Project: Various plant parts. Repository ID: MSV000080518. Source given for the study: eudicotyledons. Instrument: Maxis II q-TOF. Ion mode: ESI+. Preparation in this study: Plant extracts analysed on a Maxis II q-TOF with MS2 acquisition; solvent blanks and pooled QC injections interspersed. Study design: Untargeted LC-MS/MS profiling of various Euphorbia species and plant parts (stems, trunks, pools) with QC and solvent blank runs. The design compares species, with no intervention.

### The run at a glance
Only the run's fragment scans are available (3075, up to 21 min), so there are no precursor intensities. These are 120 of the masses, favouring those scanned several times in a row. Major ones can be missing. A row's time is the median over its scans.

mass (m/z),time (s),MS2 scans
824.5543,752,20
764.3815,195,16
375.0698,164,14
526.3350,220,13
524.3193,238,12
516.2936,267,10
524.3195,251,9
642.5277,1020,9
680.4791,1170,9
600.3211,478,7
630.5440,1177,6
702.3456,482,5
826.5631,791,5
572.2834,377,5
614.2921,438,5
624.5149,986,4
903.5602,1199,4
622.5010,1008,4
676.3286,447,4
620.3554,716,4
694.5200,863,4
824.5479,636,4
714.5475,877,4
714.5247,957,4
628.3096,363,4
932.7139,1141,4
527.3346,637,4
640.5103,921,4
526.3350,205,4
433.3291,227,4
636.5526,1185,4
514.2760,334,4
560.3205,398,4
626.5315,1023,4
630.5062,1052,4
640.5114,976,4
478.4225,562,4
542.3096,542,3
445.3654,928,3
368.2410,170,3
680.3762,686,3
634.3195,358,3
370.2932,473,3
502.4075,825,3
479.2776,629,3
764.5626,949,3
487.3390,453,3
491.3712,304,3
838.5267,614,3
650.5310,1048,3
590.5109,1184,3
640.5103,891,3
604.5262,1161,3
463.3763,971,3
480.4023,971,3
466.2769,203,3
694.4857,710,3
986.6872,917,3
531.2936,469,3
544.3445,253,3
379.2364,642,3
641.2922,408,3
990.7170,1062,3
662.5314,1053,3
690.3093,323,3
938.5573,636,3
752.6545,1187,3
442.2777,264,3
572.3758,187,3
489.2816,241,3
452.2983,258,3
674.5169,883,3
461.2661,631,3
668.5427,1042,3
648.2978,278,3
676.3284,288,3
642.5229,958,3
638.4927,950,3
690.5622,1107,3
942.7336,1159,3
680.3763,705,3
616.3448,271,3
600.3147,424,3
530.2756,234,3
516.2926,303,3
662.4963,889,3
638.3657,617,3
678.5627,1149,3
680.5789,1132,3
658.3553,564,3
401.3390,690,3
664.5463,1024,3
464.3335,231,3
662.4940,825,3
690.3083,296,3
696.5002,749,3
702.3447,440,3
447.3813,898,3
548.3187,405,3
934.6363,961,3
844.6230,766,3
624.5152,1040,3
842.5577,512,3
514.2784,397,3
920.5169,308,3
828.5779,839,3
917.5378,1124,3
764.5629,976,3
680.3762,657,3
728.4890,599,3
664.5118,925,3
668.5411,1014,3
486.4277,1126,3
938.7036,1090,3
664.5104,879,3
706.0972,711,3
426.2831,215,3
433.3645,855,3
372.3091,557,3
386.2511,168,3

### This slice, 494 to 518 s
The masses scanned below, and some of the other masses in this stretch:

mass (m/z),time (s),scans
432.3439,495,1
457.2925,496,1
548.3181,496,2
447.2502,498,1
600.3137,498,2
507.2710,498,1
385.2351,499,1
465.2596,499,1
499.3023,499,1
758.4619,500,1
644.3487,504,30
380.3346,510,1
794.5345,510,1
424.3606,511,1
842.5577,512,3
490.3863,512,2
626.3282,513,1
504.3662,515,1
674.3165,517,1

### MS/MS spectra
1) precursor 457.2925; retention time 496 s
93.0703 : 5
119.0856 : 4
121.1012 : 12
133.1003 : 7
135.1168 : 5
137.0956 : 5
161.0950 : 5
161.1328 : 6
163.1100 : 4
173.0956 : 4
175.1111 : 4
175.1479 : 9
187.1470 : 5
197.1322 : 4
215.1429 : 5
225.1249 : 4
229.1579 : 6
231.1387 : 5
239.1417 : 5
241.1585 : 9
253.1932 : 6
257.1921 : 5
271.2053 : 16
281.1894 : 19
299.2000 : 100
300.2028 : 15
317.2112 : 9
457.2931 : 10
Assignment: Ion formula probably C28H41O5+. (p = 0.74).
Peaks:
- m/z 93.0703 C7H9+
- m/z 119.0856 C9H11+
- m/z 137.0956 C9H13O+
- m/z 161.0950 C11H13O+
- m/z 173.0956 C12H13O+
- m/z 175.1111 C12H15O+
- m/z 175.1479 C13H19+
- m/z 187.1470 C14H19+
- m/z 197.1322 C15H17+
- m/z 215.1429 C15H19O+
- m/z 229.1579 C16H21O+
- m/z 231.1387 C15H19O2+
- m/z 239.1417 C17H19O+
- m/z 241.1585 C17H21O+
- m/z 253.1932 C19H25+
- m/z 271.2053 C19H27O+
- m/z 281.1894 C20H25O+
- m/z 299.2000 C20H27O2+
- m/z 317.2112 C20H29O3+
- m/z 457.2931 precursor

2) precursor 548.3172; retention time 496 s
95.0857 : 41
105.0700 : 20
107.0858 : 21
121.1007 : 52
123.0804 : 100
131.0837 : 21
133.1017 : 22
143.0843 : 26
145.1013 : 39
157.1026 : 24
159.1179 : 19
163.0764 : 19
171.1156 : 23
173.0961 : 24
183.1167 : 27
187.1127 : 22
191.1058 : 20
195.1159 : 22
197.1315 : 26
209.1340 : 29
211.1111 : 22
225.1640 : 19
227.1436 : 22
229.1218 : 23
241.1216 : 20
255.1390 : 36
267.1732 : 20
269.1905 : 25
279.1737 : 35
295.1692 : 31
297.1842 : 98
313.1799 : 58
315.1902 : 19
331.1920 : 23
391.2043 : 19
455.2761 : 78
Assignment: Likely formula C30H42O8 ([M+NH4]+, ion C30H46NO8+). (p = 0.82).
Peaks:
- m/z 95.0857 C7H11+
- m/z 105.0700 C8H9+
- m/z 107.0858 C8H11+
- m/z 123.0804 C8H11O+
- m/z 143.0843 C11H11+
- m/z 171.1156 C13H15+
- m/z 173.0961 C12H13O+
- m/z 183.1167 C14H15+
- m/z 191.1058 C12H15O2+
- m/z 195.1159 C15H15+
- m/z 197.1315 C15H17+
- m/z 211.1111 C15H15O+
- m/z 225.1640 C17H21+
- m/z 227.1436 C16H19O+
- m/z 229.1218 C15H17O2+
- m/z 241.1216 C16H17O2+
- m/z 267.1732 C19H23O+
- m/z 269.1905 C19H25O+
- m/z 279.1737 C20H23O+
- m/z 295.1692 C20H23O2+
- m/z 297.1842 C20H25O2+
- m/z 313.1799 C20H25O3+
- m/z 455.2761 C28H39O5+ loss of C2H7NO3

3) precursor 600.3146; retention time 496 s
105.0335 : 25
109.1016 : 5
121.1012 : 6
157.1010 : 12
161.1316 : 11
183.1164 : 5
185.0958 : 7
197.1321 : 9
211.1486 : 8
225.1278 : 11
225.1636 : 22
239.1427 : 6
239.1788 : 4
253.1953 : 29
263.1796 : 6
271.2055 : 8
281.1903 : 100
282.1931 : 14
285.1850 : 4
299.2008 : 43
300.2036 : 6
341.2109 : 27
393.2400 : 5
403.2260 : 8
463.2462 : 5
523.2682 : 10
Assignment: Likely formula C33H42O9 ([M+NH4]+, ion C33H46NO9+). (p = 0.97).
Peaks:
- m/z 105.0335 C7H5O+
- m/z 109.1016 C8H13+
- m/z 157.1010 C12H13+
- m/z 183.1164 C14H15+
- m/z 185.0958 C13H13O+
- m/z 197.1321 C15H17+
- m/z 211.1486 C16H19+
- m/z 225.1278 C16H17O+
- m/z 225.1636 C17H21+
- m/z 239.1427 C17H19O+
- m/z 239.1788 C18H23+
- m/z 253.1953 C19H25+
- m/z 263.1796 C20H23+
- m/z 271.2055 C19H27O+
- m/z 281.1903 C20H25O+
- m/z 285.1850 C19H25O2+
- m/z 299.2008 C20H27O2+
- m/z 341.2109 C22H29O3+
- m/z 393.2400 C26H33O3+
- m/z 403.2260 C27H31O3+
- m/z 463.2462 C29H35O5+
- m/z 523.2682 C31H39O7+ loss of C2H7NO2

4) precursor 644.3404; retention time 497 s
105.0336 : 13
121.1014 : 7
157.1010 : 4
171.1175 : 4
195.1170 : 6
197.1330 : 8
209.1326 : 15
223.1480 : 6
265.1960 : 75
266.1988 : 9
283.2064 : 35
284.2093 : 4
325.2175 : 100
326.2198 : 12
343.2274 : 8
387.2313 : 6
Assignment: Likely formula C35H46O10 ([M+NH4]+, ion C35H50NO10+).

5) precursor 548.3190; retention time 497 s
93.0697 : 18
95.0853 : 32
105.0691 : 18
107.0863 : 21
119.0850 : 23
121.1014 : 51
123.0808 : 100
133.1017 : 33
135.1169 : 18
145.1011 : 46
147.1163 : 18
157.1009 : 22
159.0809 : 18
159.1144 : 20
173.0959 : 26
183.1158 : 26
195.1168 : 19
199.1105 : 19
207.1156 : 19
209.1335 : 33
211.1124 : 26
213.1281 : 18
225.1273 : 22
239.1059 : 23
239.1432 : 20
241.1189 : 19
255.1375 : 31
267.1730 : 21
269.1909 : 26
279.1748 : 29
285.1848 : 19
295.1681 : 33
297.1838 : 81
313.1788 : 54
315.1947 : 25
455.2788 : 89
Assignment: Likely formula C30H42O8 ([M+NH4]+, ion C30H46NO8+). (p = 0.82).
Peaks:
- m/z 93.0697 C7H9+
- m/z 95.0853 C7H11+
- m/z 105.0691 C8H9+
- m/z 119.0850 C9H11+
- m/z 123.0808 C8H11O+
- m/z 157.1009 C12H13+
- m/z 159.0809 C11H11O+
- m/z 173.0959 C12H13O+
- m/z 183.1158 C14H15+
- m/z 195.1168 C15H15+
- m/z 199.1105 C14H15O+
- m/z 207.1156 C16H15+
- m/z 211.1124 C15H15O+
- m/z 213.1281 C15H17O+
- m/z 225.1273 C16H17O+
- m/z 239.1059 C16H15O2+
- m/z 239.1432 C17H19O+
- m/z 255.1375 C17H19O2+
- m/z 267.1730 C19H23O+
- m/z 269.1909 C19H25O+
- m/z 279.1748 C20H23O+
- m/z 285.1848 C19H25O2+
- m/z 295.1681 C20H23O2+
- m/z 297.1838 C20H25O2+
- m/z 313.1788 C20H25O3+
- m/z 315.1947 C20H27O3+
- m/z 455.2788 C28H39O5+ loss of C2H7NO3

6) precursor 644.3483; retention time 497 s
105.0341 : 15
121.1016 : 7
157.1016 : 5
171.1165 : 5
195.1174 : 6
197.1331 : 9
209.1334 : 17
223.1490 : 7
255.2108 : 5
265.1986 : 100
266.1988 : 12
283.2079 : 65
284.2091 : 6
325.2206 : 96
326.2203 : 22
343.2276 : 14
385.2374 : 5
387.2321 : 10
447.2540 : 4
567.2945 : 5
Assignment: By mass alone: 171.1165 C13H15+.

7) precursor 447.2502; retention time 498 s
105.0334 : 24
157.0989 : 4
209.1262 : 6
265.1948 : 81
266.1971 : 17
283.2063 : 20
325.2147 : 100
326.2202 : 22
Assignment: Likely formula C29H34O4 ([M+H]+, ion C29H35O4+). (p = 0.71).
Peaks:
- m/z 105.0334 C7H5O+
- m/z 265.1948 C20H25+
- m/z 283.2063 C20H27O+
- m/z 325.2147 C22H29O2+

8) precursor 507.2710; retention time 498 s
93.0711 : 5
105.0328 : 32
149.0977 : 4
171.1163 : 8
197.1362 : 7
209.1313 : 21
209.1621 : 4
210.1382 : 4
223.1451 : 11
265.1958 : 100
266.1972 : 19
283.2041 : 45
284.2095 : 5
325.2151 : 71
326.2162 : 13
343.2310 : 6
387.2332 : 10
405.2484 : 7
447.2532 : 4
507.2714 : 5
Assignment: The ion is C31H39O6+. (p = 0.92). Likely class: Prenol lipids.
Peaks:
- m/z 105.0328 C7H5O+
- m/z 171.1163 C13H15+
- m/z 209.1313 C16H17+
- m/z 265.1958 C20H25+
- m/z 283.2041 C20H27O+
- m/z 325.2151 C22H29O2+
- m/z 447.2532 C29H35O4+ loss of C2H4O2
- m/z 507.2714 precursor

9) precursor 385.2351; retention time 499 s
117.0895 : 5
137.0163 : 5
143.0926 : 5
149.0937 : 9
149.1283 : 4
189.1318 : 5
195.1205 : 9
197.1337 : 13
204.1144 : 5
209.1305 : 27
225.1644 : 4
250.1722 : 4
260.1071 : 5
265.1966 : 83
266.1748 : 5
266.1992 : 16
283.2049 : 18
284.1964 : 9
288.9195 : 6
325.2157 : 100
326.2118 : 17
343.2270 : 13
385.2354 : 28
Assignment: Likely formula C24H32O4 ([M+H]+, ion C24H33O4+).

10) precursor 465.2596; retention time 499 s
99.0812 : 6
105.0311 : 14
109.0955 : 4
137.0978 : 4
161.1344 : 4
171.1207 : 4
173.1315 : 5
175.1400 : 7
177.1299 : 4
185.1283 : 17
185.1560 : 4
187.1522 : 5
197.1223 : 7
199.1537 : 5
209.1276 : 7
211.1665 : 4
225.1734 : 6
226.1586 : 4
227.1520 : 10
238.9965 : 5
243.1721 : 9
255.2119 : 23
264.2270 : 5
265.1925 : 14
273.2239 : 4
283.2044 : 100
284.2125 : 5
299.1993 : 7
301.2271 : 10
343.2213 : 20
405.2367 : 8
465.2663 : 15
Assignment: Ion formula probably C29H37O5+. This scan alone may not settle the call.

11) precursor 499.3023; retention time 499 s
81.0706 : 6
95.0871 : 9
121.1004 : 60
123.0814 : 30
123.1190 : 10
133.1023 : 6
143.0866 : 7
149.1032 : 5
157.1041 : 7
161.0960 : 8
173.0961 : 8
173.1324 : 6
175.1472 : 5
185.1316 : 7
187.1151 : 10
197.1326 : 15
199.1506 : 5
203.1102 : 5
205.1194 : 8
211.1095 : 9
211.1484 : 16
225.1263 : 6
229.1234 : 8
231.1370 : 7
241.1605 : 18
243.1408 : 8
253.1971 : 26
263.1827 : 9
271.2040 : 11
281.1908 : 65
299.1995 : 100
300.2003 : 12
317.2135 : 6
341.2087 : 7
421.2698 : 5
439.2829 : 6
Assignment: Likely formula C30H42O6 ([M+H]+, ion C30H43O6+). (p = 0.85). Likely class: Prenol lipids.
Structure candidates for C30H42O6 [M+H]+, most likely first:
- Euphohelioscopin A, CCCC=CC=CC(=O)OC1CC2C(C=C(C)C(=O)C3(OC(C)=O)CC(C)C(O)C3C=C1C)C2(C)C 0.19
- other 0.81
Peaks:
- m/z 81.0706 C6H9+
- m/z 161.0960 C11H13O+
- m/z 173.0961 C12H13O+
- m/z 173.1324 C13H17+
- m/z 175.1472 C13H19+
- m/z 185.1316 C14H17+
- m/z 197.1326 C15H17+
- m/z 211.1484 C16H19+
- m/z 225.1263 C16H17O+
- m/z 231.1370 C15H19O2+
- m/z 271.2040 C19H27O+
- m/z 281.1908 C20H25O+
- m/z 299.1995 C20H27O2+
- m/z 341.2087 C22H29O3+
- m/z 439.2829 C28H39O4+ loss of C2H4O2

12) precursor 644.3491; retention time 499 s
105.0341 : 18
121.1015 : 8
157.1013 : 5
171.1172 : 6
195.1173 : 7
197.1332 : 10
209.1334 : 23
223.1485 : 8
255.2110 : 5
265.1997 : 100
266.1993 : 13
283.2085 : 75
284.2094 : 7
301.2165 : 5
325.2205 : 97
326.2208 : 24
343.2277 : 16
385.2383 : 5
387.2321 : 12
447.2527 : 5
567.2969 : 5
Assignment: By mass alone: 171.1172 C13H15+, 157.1013 C12H13+.

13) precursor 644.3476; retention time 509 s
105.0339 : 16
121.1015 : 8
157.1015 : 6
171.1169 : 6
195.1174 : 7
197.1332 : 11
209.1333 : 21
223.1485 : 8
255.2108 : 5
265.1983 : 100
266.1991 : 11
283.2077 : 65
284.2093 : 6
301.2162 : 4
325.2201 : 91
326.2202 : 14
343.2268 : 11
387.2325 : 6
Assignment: By mass alone: 171.1169 C13H15+, 157.1015 C12H13+.

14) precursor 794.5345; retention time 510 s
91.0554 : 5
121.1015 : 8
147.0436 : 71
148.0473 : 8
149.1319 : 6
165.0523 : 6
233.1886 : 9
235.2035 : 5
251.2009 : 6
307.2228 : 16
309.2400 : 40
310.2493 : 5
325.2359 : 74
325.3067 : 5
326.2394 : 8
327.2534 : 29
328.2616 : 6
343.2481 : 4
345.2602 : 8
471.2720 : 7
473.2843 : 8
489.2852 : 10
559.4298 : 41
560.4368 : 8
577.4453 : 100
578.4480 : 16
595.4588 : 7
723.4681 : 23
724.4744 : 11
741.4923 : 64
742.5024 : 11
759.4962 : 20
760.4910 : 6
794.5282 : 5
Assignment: By mass alone: 149.1319 C11H17+.

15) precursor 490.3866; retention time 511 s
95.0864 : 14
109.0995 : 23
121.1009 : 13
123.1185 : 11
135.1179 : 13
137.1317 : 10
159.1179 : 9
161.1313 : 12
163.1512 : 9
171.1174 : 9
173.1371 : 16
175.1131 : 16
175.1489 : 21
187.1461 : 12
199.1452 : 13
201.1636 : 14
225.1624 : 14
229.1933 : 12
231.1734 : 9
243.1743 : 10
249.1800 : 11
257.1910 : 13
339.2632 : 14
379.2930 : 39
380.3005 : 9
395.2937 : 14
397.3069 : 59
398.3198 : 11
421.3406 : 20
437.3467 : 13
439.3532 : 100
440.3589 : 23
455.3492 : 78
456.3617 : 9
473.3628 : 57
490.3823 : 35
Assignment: Ion formula probably C30H52NO4+.

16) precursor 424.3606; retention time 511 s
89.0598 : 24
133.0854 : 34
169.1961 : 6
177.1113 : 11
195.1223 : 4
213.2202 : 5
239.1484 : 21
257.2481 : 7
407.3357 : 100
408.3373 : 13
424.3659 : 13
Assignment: [M+NH4]+ of C22H46O6; probably Laureth-5, CCCCCCCCCCCCOCCOCCOCCOCCOCCO or a near isomer. (p = 0.84). Likely class: Organooxygen compounds.
Structure candidates for C22H46O6 [M+NH4]+, most likely first:
- Laureth-5, CCCCCCCCCCCCOCCOCCOCCOCCOCCO 0.40
- CCCCCCCCC(C)CCOCCOCCOCCOCCOCCO 0.03
- other 0.57
Peaks:
- m/z 195.1223 C8H19O5+
- m/z 213.2202 C14H29O+
- m/z 239.1484 C10H23O6+
- m/z 407.3357 C22H47O6+ loss of NH3
- m/z 424.3659 precursor

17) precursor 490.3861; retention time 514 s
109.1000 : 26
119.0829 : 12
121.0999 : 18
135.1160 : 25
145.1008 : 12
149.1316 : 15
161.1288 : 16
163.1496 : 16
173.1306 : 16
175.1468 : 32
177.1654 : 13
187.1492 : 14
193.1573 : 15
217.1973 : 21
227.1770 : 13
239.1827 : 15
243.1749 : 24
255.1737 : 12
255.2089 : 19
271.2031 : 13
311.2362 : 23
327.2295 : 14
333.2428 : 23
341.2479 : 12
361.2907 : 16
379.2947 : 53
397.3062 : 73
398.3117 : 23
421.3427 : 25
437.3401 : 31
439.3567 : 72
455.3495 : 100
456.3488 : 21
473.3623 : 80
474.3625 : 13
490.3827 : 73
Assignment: Precursor loses NH3 to 473.3623, H2O + NH3 to 455.3495. By mass alone: 149.1316 C11H17+, 109.1000 C8H13+.

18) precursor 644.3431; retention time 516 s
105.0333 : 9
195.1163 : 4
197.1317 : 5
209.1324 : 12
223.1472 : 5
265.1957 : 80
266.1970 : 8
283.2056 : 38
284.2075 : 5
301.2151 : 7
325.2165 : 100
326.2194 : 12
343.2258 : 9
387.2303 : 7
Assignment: Likely formula C35H46O10 ([M+NH4]+, ion C35H50NO10+). (p = 0.92).
Peaks:
- m/z 105.0333 C7H5O+
- m/z 195.1163 C15H15+
- m/z 197.1317 C15H17+
- m/z 209.1324 C16H17+
- m/z 223.1472 C17H19+
- m/z 265.1957 C20H25+
- m/z 283.2056 C20H27O+
- m/z 301.2151 C20H29O2+
- m/z 325.2165 C22H29O2+
- m/z 343.2258 C22H31O3+
- m/z 387.2303 C27H31O2+

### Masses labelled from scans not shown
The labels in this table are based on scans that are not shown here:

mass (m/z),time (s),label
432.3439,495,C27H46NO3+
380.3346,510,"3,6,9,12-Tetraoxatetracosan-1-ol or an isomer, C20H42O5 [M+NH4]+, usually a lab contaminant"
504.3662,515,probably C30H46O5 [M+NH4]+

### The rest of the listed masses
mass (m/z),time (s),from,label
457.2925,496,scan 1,tentatively C28H41O5+
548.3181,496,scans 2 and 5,probably C30H42O8 [M+NH4]+
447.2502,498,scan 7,probably C29H34O4 [M+H]+
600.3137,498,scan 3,probably C33H42O9 [M+NH4]+
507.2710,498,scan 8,C31H39O6+
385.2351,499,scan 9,probably C24H32O4 [M+H]+
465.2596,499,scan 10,tentatively C29H37O5+
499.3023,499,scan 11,probably C30H42O6 [M+H]+
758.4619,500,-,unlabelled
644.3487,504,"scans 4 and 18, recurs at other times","probably C35H46O10 [M+NH4]+ (perhaps background, or a peak's tail)"
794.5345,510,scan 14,unlabelled
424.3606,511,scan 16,"likely Laureth-5 or an isomer, C22H46O6 [M+NH4]+, usually a lab contaminant"
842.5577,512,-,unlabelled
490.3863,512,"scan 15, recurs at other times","tentatively C30H52NO4+ (perhaps background, or a peak's tail)"
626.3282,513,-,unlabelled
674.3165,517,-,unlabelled